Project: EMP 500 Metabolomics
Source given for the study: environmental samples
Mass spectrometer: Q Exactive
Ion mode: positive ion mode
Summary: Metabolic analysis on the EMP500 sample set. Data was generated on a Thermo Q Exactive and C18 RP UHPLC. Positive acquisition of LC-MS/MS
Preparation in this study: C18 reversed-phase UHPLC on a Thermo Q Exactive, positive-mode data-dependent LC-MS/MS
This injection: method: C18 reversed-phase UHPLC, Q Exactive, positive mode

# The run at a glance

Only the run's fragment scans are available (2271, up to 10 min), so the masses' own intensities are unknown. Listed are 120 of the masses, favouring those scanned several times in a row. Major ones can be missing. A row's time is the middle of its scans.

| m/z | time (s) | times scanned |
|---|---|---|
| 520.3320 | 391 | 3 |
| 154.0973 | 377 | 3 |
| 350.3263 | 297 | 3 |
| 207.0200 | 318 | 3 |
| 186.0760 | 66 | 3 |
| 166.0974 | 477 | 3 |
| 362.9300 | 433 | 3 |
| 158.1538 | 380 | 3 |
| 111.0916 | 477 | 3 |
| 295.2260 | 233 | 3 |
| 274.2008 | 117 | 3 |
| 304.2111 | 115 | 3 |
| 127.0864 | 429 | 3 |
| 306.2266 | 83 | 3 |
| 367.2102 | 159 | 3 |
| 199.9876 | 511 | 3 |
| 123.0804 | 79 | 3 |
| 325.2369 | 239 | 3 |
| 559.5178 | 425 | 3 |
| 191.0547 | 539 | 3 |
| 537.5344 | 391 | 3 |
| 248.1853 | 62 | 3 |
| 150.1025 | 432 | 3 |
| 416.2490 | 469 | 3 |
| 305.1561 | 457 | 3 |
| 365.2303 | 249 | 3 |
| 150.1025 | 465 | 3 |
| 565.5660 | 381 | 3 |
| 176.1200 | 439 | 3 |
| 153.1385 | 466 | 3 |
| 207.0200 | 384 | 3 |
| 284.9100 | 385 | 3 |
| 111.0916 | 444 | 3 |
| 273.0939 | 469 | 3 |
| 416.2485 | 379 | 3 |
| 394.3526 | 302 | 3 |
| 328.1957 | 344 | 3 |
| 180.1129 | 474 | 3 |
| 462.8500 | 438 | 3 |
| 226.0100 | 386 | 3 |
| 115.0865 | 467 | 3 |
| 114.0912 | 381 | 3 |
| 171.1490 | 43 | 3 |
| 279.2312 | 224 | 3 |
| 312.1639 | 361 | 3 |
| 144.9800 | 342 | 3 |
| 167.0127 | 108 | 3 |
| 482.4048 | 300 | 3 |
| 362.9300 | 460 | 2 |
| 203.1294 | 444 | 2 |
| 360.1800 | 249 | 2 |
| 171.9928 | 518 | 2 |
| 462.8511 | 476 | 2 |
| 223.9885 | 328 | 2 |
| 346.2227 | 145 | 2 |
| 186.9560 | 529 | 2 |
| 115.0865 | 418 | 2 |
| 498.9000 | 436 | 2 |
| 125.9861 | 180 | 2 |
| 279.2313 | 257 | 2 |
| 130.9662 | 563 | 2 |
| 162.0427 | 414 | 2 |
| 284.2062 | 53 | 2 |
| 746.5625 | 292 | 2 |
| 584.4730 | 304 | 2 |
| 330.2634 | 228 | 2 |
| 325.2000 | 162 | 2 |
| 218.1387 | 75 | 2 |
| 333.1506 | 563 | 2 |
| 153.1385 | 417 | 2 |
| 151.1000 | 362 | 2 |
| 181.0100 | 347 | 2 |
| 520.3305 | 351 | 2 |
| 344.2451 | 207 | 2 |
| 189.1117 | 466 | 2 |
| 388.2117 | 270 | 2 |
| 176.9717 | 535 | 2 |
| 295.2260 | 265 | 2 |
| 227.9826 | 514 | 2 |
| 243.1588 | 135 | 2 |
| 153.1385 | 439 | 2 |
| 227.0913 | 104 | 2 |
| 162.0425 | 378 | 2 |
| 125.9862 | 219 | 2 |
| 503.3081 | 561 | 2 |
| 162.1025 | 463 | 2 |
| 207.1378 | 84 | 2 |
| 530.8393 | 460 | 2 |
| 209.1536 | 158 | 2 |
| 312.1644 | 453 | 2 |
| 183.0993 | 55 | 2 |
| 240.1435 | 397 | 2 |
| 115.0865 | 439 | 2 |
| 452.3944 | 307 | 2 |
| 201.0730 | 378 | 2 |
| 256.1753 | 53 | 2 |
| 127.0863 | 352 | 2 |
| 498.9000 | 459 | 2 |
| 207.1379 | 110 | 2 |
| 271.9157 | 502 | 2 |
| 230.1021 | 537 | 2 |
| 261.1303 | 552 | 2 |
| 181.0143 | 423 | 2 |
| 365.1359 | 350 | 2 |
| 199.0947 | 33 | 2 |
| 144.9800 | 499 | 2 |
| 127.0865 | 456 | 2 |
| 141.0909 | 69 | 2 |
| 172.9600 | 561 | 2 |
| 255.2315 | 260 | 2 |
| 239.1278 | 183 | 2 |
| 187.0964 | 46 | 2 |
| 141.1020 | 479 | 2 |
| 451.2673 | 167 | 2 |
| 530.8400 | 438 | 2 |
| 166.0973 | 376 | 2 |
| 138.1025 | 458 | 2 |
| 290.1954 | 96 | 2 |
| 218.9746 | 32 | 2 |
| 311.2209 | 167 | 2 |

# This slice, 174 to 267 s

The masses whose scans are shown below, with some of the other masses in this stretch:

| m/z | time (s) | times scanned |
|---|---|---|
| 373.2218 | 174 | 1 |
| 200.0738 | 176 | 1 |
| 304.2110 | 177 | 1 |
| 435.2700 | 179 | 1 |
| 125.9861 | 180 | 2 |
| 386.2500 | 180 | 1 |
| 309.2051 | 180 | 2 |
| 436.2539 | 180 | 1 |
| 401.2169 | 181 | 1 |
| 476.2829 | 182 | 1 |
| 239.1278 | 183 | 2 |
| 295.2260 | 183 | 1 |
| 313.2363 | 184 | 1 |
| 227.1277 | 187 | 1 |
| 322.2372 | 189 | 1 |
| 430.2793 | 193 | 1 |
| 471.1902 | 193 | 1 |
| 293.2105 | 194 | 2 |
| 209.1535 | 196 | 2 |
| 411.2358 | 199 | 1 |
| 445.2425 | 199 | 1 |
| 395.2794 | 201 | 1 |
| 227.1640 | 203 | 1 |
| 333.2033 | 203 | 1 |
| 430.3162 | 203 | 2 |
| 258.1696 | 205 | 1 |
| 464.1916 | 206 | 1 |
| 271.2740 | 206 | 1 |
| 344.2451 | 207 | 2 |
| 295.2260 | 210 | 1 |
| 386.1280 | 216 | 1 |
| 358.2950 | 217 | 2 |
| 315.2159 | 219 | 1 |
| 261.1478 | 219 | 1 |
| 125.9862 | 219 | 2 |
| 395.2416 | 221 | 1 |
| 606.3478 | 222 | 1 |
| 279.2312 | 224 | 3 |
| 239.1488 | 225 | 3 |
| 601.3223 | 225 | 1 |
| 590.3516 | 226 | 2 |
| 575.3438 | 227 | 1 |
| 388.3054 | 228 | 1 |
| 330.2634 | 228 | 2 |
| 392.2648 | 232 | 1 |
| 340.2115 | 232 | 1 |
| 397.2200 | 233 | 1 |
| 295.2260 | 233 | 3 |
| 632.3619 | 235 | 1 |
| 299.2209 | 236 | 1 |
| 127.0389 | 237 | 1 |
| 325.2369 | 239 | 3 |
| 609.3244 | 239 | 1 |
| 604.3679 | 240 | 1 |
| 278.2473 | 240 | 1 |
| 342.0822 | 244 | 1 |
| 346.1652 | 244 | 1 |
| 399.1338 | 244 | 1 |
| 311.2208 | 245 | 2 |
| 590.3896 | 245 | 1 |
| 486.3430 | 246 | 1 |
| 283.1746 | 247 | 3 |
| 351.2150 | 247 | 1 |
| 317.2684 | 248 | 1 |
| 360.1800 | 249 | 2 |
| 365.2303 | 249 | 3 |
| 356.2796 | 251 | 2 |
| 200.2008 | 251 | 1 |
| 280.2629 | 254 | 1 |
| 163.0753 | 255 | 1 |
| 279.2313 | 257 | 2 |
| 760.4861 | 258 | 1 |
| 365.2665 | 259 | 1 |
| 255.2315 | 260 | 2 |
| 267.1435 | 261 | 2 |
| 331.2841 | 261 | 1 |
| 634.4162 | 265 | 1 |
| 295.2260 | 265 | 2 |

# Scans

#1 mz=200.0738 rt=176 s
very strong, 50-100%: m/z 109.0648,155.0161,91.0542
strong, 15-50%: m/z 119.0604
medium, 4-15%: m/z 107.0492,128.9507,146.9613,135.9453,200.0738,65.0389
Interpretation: The ion is C9H14NO2S+. Class: Benzene and substituted derivatives.
Assigned peaks:
- 200.0738 C9H14NO2S+ precursor
- 155.0161 C7H7O2S+
- 109.0648 C7H9O+
- 107.0492 C7H7O+
- 91.0542 C7H7+
- 65.0389 C5H5+

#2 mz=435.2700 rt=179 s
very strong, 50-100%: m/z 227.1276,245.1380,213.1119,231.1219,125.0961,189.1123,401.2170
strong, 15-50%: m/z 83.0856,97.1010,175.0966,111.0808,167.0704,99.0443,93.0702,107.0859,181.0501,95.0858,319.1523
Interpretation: Candidate ion formulas, none certain: C20H39N2O8+, score 0.19. Small ions: 111.0808 C7H11O+, 107.0859 C8H11+, 99.0443 C5H7O2+, 97.1010 C7H13+, 95.0858 C7H11+, 93.0702 C7H9+, 83.0856 C6H11+.

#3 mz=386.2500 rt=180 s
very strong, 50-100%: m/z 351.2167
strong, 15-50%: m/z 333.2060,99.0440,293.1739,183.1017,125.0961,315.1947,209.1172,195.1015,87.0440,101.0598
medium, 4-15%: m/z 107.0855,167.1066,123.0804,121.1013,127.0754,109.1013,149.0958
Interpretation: Ion C20H36NO6+, likely [M+NH4]+ of C20H32O6; structure open.
Assigned peaks:
- 351.2167 C20H31O5+
- 333.2060 C20H29O4+
- 315.1947 C20H27O3+
- 293.1739 C17H25O4+
- 209.1172 C12H17O3+
- 195.1015 C11H15O3+
- 183.1017 C10H15O3+
- 167.1066 C10H15O2+
- 149.0958 C10H13O+
- 127.0754 C7H11O2+
- 125.0961 C8H13O+
- 123.0804 C8H11O+
- 121.1013 C9H13+
- 109.1013 C8H13+
- 107.0855 C8H11+
- 101.0598 C5H9O2+
- 99.0440 C5H7O2+
- 87.0440 C4H7O2+

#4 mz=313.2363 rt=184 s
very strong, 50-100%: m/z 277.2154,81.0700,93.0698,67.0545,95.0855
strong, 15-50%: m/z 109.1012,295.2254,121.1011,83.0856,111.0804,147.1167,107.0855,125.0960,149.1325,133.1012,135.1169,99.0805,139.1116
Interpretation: Level 3: related to FA 18:3;O, with +H2O (+18.0106 Da). That gives C18H33O4+. Reads as water added: a hydrated form, or a less dehydrated ion of the same compound. The scaffold is a hypothesis.
Assigned peaks:
- 295.2254 C18H31O3+
- 277.2154 C18H29O2+
- 149.1325 C11H17+
- 147.1167 C11H15+
- 139.1116 C9H15O+
- 135.1169 C10H15+
- 133.1012 C10H13+
- 125.0960 C8H13O+
- 121.1011 C9H13+
- 111.0804 C7H11O+
- 109.1012 C8H13+
- 107.0855 C8H11+
- 99.0805 C6H11O+
- 95.0855 C7H11+
- 93.0698 C7H9+
- 83.0856 C6H11+
- 81.0700 C6H9+
- 67.0545 C5H7+

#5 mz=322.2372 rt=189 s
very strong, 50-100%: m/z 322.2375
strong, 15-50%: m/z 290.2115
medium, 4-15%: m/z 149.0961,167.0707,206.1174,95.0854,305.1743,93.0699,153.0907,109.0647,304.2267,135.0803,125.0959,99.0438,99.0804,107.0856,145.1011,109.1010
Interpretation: The ion is C19H32NO3+.
Assigned peaks:
- 322.2375 C19H32NO3+ precursor
- 304.2267 C19H30NO2+
- 290.2115 C18H28NO2+
- 206.1174 C12H16NO2+
- 167.0707 C9H11O3+
- 153.0907 C9H13O2+
- 149.0961 C10H13O+
- 145.1011 C11H13+
- 135.0803 C9H11O+
- 125.0959 C8H13O+
- 109.1010 C8H13+
- 109.0647 C7H9O+
- 107.0856 C8H11+
- 99.0804 C6H11O+
- 99.0438 C5H7O2+
- 95.0854 C7H11+
- 93.0699 C7H9+

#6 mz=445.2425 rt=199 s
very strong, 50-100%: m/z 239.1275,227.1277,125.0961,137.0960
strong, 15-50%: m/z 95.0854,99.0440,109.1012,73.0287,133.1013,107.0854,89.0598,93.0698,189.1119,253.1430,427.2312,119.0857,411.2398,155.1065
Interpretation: The ion is C22H37O9+.
Assigned peaks:
- 427.2312 C22H35O8+
- 253.1430 C14H21O4+
- 239.1275 C13H19O4+
- 227.1277 C12H19O4+
- 189.1119 C9H17O4+
- 155.1065 C9H15O2+
- 137.0960 C9H13O+
- 133.1013 C10H13+
- 125.0961 C8H13O+
- 119.0857 C9H11+
- 109.1012 C8H13+
- 107.0854 C8H11+
- 99.0440 C5H7O2+
- 95.0854 C7H11+
- 93.0698 C7H9+
- 89.0598 C4H9O2+
- 73.0287 C3H5O2+

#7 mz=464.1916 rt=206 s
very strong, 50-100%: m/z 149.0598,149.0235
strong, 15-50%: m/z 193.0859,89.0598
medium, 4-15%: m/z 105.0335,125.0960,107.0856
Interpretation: Ion C23H30NO9+, likely [M+NH4]+ of C23H26O9; structure open. Class: Benzene and substituted derivatives.
Possible structures for C23H26O9 [M+NH4]+ (probability):
- O=C(OCCOCCOC(=O)c1ccccc1C(=O)OCCOCCO)c1ccccc1 (in silico) (23%)
- none of these (77%)
Assigned peaks:
- 193.0859 C11H13O3+
- 149.0598 C9H9O2+
- 149.0235 C8H5O3+
- 125.0960 C8H13O+
- 107.0856 C8H11+
- 105.0335 C7H5O+
- 89.0598 C4H9O2+

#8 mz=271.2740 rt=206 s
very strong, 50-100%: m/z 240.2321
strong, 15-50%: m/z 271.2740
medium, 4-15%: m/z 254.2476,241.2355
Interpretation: Tentatively N-[3-(methylamino)propyl]dodecanamide, CCCCCCCCCCCC(=O)NCCCNC or a related isomer (C16H34N2O, [M+H]+).
Assigned peaks:
- 271.2740 C16H35N2O+ precursor
- 254.2476 C16H32NO+
- 240.2321 C15H30NO+

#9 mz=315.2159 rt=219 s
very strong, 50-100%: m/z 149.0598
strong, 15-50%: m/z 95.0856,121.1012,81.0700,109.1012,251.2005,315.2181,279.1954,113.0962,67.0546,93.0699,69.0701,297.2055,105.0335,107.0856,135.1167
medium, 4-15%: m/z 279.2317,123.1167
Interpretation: Ion C17H31O5+, likely [M+H]+ of C17H30O5; structure open.
Assigned peaks:
- 315.2181 C17H31O5+ precursor
- 297.2055 C17H29O4+
- 279.1954 C17H27O3+
- 251.2005 C16H27O2+
- 149.0598 C9H9O2+
- 135.1167 C10H15+
- 123.1167 C9H15+
- 121.1012 C9H13+
- 113.0962 C7H13O+
- 109.1012 C8H13+
- 107.0856 C8H11+
- 105.0335 C7H5O+
- 95.0856 C7H11+
- 93.0699 C7H9+
- 81.0700 C6H9+
- 69.0701 C5H9+
- 67.0546 C5H7+

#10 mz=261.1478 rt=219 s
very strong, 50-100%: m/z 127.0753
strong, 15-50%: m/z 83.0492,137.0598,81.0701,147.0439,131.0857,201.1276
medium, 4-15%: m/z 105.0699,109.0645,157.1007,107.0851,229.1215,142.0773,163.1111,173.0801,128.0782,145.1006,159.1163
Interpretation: The ion is C16H21O3+.
Assigned peaks:
- 229.1215 C15H17O2+
- 201.1276 C14H17O+
- 163.1111 C11H15O+
- 159.1163 C12H15+
- 157.1007 C12H13+
- 147.0439 C9H7O2+
- 145.1006 C11H13+
- 137.0598 C8H9O2+
- 131.0857 C10H11+
- 127.0753 C7H11O2+
- 109.0645 C7H9O+
- 107.0851 C8H11+
- 105.0699 C8H9+
- 83.0492 C5H7O+
- 81.0701 C6H9+

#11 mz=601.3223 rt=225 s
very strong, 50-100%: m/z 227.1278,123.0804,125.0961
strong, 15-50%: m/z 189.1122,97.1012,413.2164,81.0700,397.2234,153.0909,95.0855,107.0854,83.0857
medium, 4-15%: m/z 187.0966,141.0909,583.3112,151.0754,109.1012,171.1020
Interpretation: Ion C30H49O12+, likely [M+H]+ of C30H48O12; structure open.
Assigned peaks:
- 583.3112 C30H47O11+
- 413.2164 C21H33O8+
- 397.2234 C21H33O7+
- 227.1278 C12H19O4+
- 189.1122 C9H17O4+
- 187.0966 C9H15O4+
- 171.1020 C9H15O3+
- 153.0909 C9H13O2+
- 151.0754 C9H11O2+
- 141.0909 C8H13O2+
- 125.0961 C8H13O+
- 123.0804 C8H11O+
- 109.1012 C8H13+
- 107.0854 C8H11+
- 97.1012 C7H13+
- 95.0855 C7H11+
- 83.0857 C6H11+
- 81.0700 C6H9+

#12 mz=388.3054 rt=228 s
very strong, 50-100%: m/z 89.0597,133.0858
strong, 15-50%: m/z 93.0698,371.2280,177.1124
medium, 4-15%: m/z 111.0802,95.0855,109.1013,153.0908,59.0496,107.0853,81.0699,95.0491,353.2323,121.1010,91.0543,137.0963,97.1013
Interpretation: Ion C21H42NO5+, likely [M+NH4]+ of C21H38O5; structure open.
Assigned peaks:
- 153.0908 C9H13O2+
- 137.0963 C9H13O+
- 121.1010 C9H13+
- 111.0802 C7H11O+
- 109.1013 C8H13+
- 107.0853 C8H11+
- 97.1013 C7H13+
- 95.0855 C7H11+
- 95.0491 C6H7O+
- 93.0698 C7H9+
- 91.0543 C7H7+
- 81.0699 C6H9+
- 59.0496 C3H7O+

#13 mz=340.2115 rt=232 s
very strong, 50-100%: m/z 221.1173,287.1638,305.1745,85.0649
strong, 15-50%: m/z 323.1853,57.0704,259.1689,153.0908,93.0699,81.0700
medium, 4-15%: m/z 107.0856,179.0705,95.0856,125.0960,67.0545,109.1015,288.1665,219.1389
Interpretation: Ion C18H30NO5+, likely [M+NH4]+ of C18H26O5; structure open.
Assigned peaks:
- 323.1853 C18H27O5+
- 305.1745 C18H25O4+
- 287.1638 C18H23O3+
- 259.1689 C17H23O2+
- 221.1173 C13H17O3+
- 219.1389 C14H19O2+
- 179.0705 C10H11O3+
- 153.0908 C9H13O2+
- 125.0960 C8H13O+
- 109.1015 C8H13+
- 107.0856 C8H11+
- 95.0856 C7H11+
- 93.0699 C7H9+
- 85.0649 C5H9O+
- 81.0700 C6H9+
- 67.0545 C5H7+
- 57.0704 C4H9+

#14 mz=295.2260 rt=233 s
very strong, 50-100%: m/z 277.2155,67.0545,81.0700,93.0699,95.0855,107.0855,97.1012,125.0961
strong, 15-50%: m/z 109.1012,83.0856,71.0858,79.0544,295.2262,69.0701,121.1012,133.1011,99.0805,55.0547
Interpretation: The ion is C18H31O3+.
Assigned peaks:
- 295.2262 C18H31O3+ precursor
- 277.2155 C18H29O2+
- 133.1011 C10H13+
- 125.0961 C8H13O+
- 121.1012 C9H13+
- 109.1012 C8H13+
- 107.0855 C8H11+
- 99.0805 C6H11O+
- 97.1012 C7H13+
- 95.0855 C7H11+
- 93.0699 C7H9+
- 83.0856 C6H11+
- 81.0700 C6H9+
- 79.0544 C6H7+
- 71.0858 C5H11+
- 69.0701 C5H9+
- 67.0545 C5H7+
- 55.0547 C4H7+

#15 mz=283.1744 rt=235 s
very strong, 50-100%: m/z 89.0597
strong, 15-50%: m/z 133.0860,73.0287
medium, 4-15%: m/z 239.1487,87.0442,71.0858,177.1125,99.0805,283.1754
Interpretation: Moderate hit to Hexaethylene glycol, OCCOCCOCCOCCOCCOCCO; C12H26O7 as [M+H]+. The formula is firmer than the structure. (Organic oxygen compounds / Organooxygen compounds).
Assigned peaks:
- 283.1754 C12H27O7+ precursor
- 239.1487 C10H23O6+
- 177.1125 C8H17O4+
- 133.0860 C6H13O3+
- 89.0597 C4H9O2+
- 87.0442 C4H7O2+

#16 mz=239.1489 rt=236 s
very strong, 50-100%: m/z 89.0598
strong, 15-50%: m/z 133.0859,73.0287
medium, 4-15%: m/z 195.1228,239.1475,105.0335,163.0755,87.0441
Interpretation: The ion is C10H23O6+. Class: Organooxygen compounds. May be an in-source fragment.
Assigned peaks:
- 239.1475 C10H23O6+ precursor
- 195.1228 C8H19O5+
- 133.0859 C6H13O3+
- 105.0335 C7H5O+
- 89.0598 C4H9O2+
- 87.0441 C4H7O2+
- 73.0287 C3H5O2+

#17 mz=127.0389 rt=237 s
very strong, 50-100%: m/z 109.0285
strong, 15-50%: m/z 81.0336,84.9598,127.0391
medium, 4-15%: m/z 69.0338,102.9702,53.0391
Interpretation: The ion is C6H7O3+.
Assigned peaks:
- 127.0391 C6H7O3+ precursor
- 109.0285 C6H5O2+
- 81.0336 C5H5O+
- 69.0338 C4H5O+
- 53.0391 C4H5+

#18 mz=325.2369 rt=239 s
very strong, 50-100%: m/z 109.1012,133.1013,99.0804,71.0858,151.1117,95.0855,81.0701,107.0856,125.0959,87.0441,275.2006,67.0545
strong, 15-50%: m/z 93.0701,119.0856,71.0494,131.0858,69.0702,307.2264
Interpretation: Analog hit: FA 18:3;O | [M+H]+ | delta +30.0106 | +CH2O. Formula C19H32O4, [M+H]+. The scaffold is a hypothesis.
Assigned peaks:
- 307.2264 C19H31O3+
- 151.1117 C10H15O+
- 133.1013 C10H13+
- 131.0858 C10H11+
- 125.0959 C8H13O+
- 119.0856 C9H11+
- 109.1012 C8H13+
- 107.0856 C8H11+
- 99.0804 C6H11O+
- 95.0855 C7H11+
- 93.0701 C7H9+
- 87.0441 C4H7O2+
- 81.0701 C6H9+
- 71.0858 C5H11+
- 71.0494 C4H7O+
- 69.0702 C5H9+
- 67.0545 C5H7+

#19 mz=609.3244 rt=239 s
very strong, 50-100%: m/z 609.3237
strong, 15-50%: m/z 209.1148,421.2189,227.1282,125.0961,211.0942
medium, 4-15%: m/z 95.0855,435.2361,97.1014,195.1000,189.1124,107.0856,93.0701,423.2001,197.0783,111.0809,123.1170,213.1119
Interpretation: Ion C30H50NaO11+, likely [M+Na]+ of C30H50O11; structure open. Class: Glycerolipids. Another ion of the same compound would help confirm this.
Assigned peaks:
- 609.3237 C30H50NaO11+ precursor
- 421.2189 C21H34NaO7+
- 227.1282 C12H19O4+
- 213.1119 C11H17O4+
- 211.0942 C9H16NaO4+
- 209.1148 C10H18NaO3+
- 197.0783 C8H14NaO4+
- 195.1000 C9H16NaO3+
- 189.1124 C9H17O4+
- 125.0961 C8H13O+
- 123.1170 C9H15+
- 111.0809 C7H11O+
- 107.0856 C8H11+
- 97.1014 C7H13+
- 95.0855 C7H11+
- 93.0701 C7H9+

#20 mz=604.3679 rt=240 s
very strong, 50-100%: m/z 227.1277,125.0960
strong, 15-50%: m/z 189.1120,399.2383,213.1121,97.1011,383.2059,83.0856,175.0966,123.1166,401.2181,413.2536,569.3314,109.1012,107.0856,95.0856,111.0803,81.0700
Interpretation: Elutes with scan 19, and together they fit one molecule, C30H50O11, as [M+Na]+ there and [M+NH4]+ here. The ion is then C30H54NO11+.
Assigned peaks:
- 569.3314 C30H49O10+
- 413.2536 C22H37O7+
- 401.2181 C20H33O8+
- 399.2383 C21H35O7+
- 383.2059 C20H31O7+
- 227.1277 C12H19O4+
- 213.1121 C11H17O4+
- 189.1120 C9H17O4+
- 175.0966 C8H15O4+
- 125.0960 C8H13O+
- 123.1166 C9H15+
- 111.0803 C7H11O+
- 109.1012 C8H13+
- 107.0856 C8H11+
- 97.1011 C7H13+
- 95.0856 C7H11+
- 83.0856 C6H11+
- 81.0700 C6H9+

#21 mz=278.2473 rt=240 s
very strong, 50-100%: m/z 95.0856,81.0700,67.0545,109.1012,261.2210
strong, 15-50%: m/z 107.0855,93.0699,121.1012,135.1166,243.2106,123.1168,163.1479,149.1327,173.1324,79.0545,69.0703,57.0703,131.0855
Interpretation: The ion is C18H32NO+.
Assigned peaks:
- 261.2210 C18H29O+
- 243.2106 C18H27+
- 163.1479 C12H19+
- 149.1327 C11H17+
- 135.1166 C10H15+
- 131.0855 C10H11+
- 123.1168 C9H15+
- 121.1012 C9H13+
- 109.1012 C8H13+
- 107.0855 C8H11+
- 95.0856 C7H11+
- 93.0699 C7H9+
- 81.0700 C6H9+
- 79.0545 C6H7+
- 69.0703 C5H9+
- 67.0545 C5H7+
- 57.0703 C4H9+

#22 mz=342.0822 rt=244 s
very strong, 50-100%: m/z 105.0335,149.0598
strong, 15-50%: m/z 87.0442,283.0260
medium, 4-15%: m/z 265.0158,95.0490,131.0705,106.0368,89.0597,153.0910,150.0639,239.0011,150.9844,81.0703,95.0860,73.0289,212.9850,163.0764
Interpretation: Candidate ion formulas, none certain: C9H23NNaO7P2+, score 0.22. Small ions: 131.0705 C6H11O3+, 95.0860 C7H11+, 89.0597 C4H9O2+, 87.0442 C4H7O2+, 81.0703 C6H9+.

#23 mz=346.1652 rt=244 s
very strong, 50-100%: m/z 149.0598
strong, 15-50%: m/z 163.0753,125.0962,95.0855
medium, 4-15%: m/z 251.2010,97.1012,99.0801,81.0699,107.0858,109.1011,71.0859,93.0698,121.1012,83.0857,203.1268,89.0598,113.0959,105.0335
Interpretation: Ion C19H24NO5+, likely [M+NH4]+ of C19H20O5; structure open.
Possible structures for C19H20O5 [M+NH4]+ (probability):
- 3-(2-benzoyloxyethoxy)propyl benzoate, O=C(OCCCOCCOC(=O)c1ccccc1)c1ccccc1 (7%)
- 2-(2-benzoyloxypropoxy)ethyl benzoate, CC(COCCOC(=O)c1ccccc1)OC(=O)c1ccccc1 (6%)
- none of these (87%)
Assigned peaks:
- 203.1268 C10H19O4+
- 163.0753 C10H11O2+
- 149.0598 C9H9O2+
- 125.0962 C8H13O+
- 121.1012 C9H13+
- 113.0959 C7H13O+
- 109.1011 C8H13+
- 107.0858 C8H11+
- 105.0335 C7H5O+
- 99.0801 C6H11O+
- 97.1012 C7H13+
- 95.0855 C7H11+
- 93.0698 C7H9+
- 83.0857 C6H11+
- 81.0699 C6H9+
- 71.0859 C5H11+

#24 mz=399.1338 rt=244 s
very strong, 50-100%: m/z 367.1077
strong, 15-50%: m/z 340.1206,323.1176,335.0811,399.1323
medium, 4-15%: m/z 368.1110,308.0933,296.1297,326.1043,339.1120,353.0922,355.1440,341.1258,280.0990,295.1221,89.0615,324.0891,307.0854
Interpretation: Ion C24H19N2O4+, likely [M+H]+ of C24H18N2O4; structure open. Class: Indoles and derivatives.
Assigned peaks:
- 399.1323 C24H19N2O4+ precursor
- 367.1077 C23H15N2O3+
- 355.1440 C23H19N2O2+
- 353.0922 C22H13N2O3+
- 340.1206 C22H16N2O2+•
- 339.1120 C22H15N2O2+
- 326.1043 C21H14N2O2+•
- 323.1176 C22H15N2O+
- 308.0933 C18H14NO4+
- 307.0854 C21H11N2O+
- 295.1221 C21H15N2+

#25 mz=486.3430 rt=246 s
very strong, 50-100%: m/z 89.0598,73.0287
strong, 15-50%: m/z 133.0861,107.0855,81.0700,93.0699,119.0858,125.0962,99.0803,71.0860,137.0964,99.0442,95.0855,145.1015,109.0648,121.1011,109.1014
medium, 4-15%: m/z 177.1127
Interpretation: Candidate ion formulas, none certain: C26H48NO7+, score 0.51. Under C26H48NO7+: assigned ions: 145.1015 C11H13+, 137.0964 C9H13O+, 125.0962 C8H13O+, 121.1011 C9H13+, 119.0858 C9H11+, 109.1014 C8H13+, 109.0648 C7H9O+, 107.0855 C8H11+, 99.0803 C6H11O+, 99.0442 C5H7O2+, 95.0855 C7H11+, 93.0699 C7H9+, 81.0700 C6H9+, 73.0287 C3H5O2+, 71.0860 C5H11+.

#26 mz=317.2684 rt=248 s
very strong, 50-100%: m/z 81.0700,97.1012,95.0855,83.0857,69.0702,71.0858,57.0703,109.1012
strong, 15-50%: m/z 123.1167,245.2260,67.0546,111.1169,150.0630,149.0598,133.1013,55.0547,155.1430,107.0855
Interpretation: C18H36O4, [M+H]+: 9,10-Dihydroxystearic acid or an isomer (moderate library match). CCCCCCCCC(O)C(O)CCCCCCCC(=O)O Branching and double-bond position are not determined by this spectrum. Compound class: Lipids and lipid-like molecules / Fatty Acyls.
Assigned peaks:
- 109.1012 C8H13+
- 97.1012 C7H13+
- 95.0855 C7H11+
- 83.0857 C6H11+
- 81.0700 C6H9+
- 71.0858 C5H11+
- 69.0702 C5H9+
- 67.0546 C5H7+
- 57.0703 C4H9+
- 55.0547 C4H7+

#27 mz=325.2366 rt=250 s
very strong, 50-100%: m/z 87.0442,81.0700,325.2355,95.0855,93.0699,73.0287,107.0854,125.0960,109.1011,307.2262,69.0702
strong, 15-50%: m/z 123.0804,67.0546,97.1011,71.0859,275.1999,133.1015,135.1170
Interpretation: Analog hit: FA 18:3;O | [M+H]+ | delta +30.0106 | +CH2O. Likely C19H32O4, observed as [M+H]+. The scaffold is a hypothesis.
Assigned peaks:
- 325.2355 C19H33O4+ precursor
- 307.2262 C19H31O3+
- 135.1170 C10H15+
- 133.1015 C10H13+
- 125.0960 C8H13O+
- 123.0804 C8H11O+
- 109.1011 C8H13+
- 107.0854 C8H11+
- 97.1011 C7H13+
- 95.0855 C7H11+
- 93.0699 C7H9+
- 87.0442 C4H7O2+
- 81.0700 C6H9+
- 71.0859 C5H11+
- 69.0702 C5H9+
- 67.0546 C5H7+

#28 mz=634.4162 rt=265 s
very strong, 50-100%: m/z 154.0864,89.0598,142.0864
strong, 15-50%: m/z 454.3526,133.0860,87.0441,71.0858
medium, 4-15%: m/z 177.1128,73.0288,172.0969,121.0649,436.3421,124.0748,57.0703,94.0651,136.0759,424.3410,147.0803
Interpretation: Candidate ion formulas, none certain: C32H60NO11+, score 0.47. Precursor loses C6H12O6 to 454.3526. Small ions: 154.0864 C8H12NO2+, 142.0864 C7H12NO2+, 136.0759 C8H10NO+, 133.0860 C6H13O3+, 94.0651 C6H8N+, 89.0598 C4H9O2+, 87.0441 C4H7O2+, 73.0288 C3H5O2+, 71.0858 C5H11+, 57.0703 C4H9+. Possible markers: 133.0860 (polyethylene glycol unit), 89.0598 (polyethylene glycol unit).

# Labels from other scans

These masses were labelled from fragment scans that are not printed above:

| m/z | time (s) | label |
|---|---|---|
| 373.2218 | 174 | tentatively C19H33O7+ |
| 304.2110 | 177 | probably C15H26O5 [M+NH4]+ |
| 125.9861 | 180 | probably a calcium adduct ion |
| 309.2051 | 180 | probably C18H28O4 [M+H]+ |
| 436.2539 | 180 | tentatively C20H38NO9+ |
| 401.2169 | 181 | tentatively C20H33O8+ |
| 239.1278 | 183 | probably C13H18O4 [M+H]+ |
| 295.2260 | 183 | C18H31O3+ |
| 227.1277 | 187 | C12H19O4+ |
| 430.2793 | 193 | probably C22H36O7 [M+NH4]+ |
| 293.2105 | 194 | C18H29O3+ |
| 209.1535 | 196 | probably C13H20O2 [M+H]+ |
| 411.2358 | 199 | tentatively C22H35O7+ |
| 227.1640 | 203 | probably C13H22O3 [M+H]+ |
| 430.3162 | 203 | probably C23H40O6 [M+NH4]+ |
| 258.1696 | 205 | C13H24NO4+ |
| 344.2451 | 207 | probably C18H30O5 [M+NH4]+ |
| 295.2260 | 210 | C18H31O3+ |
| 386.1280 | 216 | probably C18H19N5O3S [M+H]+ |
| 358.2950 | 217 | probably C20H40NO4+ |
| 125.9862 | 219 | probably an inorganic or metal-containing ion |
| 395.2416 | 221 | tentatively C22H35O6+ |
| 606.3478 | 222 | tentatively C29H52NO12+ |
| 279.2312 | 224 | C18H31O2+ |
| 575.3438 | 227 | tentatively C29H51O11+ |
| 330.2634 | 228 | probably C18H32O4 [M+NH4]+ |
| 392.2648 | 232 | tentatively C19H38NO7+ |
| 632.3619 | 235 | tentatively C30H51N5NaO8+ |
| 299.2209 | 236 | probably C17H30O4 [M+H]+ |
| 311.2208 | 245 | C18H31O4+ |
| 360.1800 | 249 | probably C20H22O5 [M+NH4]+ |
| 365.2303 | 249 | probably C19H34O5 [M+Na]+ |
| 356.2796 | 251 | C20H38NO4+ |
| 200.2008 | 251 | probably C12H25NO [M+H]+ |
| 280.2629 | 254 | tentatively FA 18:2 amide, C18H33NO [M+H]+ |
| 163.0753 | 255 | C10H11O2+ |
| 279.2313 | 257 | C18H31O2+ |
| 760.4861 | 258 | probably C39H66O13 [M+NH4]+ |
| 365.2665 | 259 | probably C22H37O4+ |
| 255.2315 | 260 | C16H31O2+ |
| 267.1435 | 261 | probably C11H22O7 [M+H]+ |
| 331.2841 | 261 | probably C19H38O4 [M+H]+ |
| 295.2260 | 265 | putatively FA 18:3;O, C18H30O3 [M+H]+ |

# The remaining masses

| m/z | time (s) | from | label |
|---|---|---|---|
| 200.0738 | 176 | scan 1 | C9H14NO2S+ |
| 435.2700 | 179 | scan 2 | unlabelled |
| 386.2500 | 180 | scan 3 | probably C20H32O6 [M+NH4]+ |
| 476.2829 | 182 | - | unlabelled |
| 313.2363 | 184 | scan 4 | C18H33O4+ |
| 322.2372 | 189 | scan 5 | C19H32NO3+ |
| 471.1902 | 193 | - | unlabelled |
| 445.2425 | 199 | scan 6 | C22H37O9+ |
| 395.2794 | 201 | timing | probably [M+H-H2O]+ of the molecule that gives 430.3162 (C23H40O6) |
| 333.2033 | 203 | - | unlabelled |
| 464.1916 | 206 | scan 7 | probably C23H26O9 [M+NH4]+ |
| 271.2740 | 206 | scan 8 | tentatively N-[3-(methylamino)propyl]dodecanamide or an isomer, C16H34N2O [M+H]+, usually a lab contaminant |
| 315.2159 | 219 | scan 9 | probably C17H30O5 [M+H]+ |
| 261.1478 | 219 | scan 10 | C16H21O3+ |
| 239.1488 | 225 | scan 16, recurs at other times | C10H23O6+ (perhaps background, or a peak's tail) |
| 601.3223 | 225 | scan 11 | probably C30H48O12 [M+H]+ |
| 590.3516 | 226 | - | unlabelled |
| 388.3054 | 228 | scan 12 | probably C21H38O5 [M+NH4]+ |
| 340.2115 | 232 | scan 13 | probably C18H26O5 [M+NH4]+ |
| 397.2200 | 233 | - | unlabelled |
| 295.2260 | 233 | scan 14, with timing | probably [M+H-H2O]+ of the molecule that gives 330.2634 (C18H32O4) |
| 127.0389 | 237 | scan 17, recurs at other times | C6H7O3+ (perhaps background, or a peak's tail) |
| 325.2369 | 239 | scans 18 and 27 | probably C19H32O4 [M+H]+ |
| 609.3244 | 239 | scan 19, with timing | probably [M+Na]+ of the molecule that gives 604.3679 (C30H50O11) |
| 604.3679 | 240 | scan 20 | probably C30H50O11 [M+NH4]+ |
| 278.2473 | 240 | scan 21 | C18H32NO+ |
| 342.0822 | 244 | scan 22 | unlabelled |
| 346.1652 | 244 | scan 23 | probably C19H20O5 [M+NH4]+ |
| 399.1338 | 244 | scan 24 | probably C24H18N2O4 [M+H]+ |
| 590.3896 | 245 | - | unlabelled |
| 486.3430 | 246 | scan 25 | unlabelled |
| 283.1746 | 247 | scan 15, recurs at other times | tentatively Hexaethylene glycol or an isomer, C12H26O7 [M+H]+, usually a lab contaminant (perhaps background, or a peak's tail) |
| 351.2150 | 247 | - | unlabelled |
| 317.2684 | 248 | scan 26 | tentatively 9,10-Dihydroxystearic acid or an isomer, C18H36O4 [M+H]+ |
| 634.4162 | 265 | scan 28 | unlabelled |

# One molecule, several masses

- At 203 s, 2 masses probably come from one molecule, C23H40O6: 430.3162 [M+NH4]+ and 395.2794 [M+H-H2O]+.
- At 228 s, 2 masses probably come from one molecule, C18H32O4: 330.2634 [M+NH4]+ and 295.2260 [M+H-H2O]+.
- At 240 s, 2 masses probably come from one molecule, C30H50O11: 604.3679 [M+NH4]+ and 609.3244 [M+Na]+.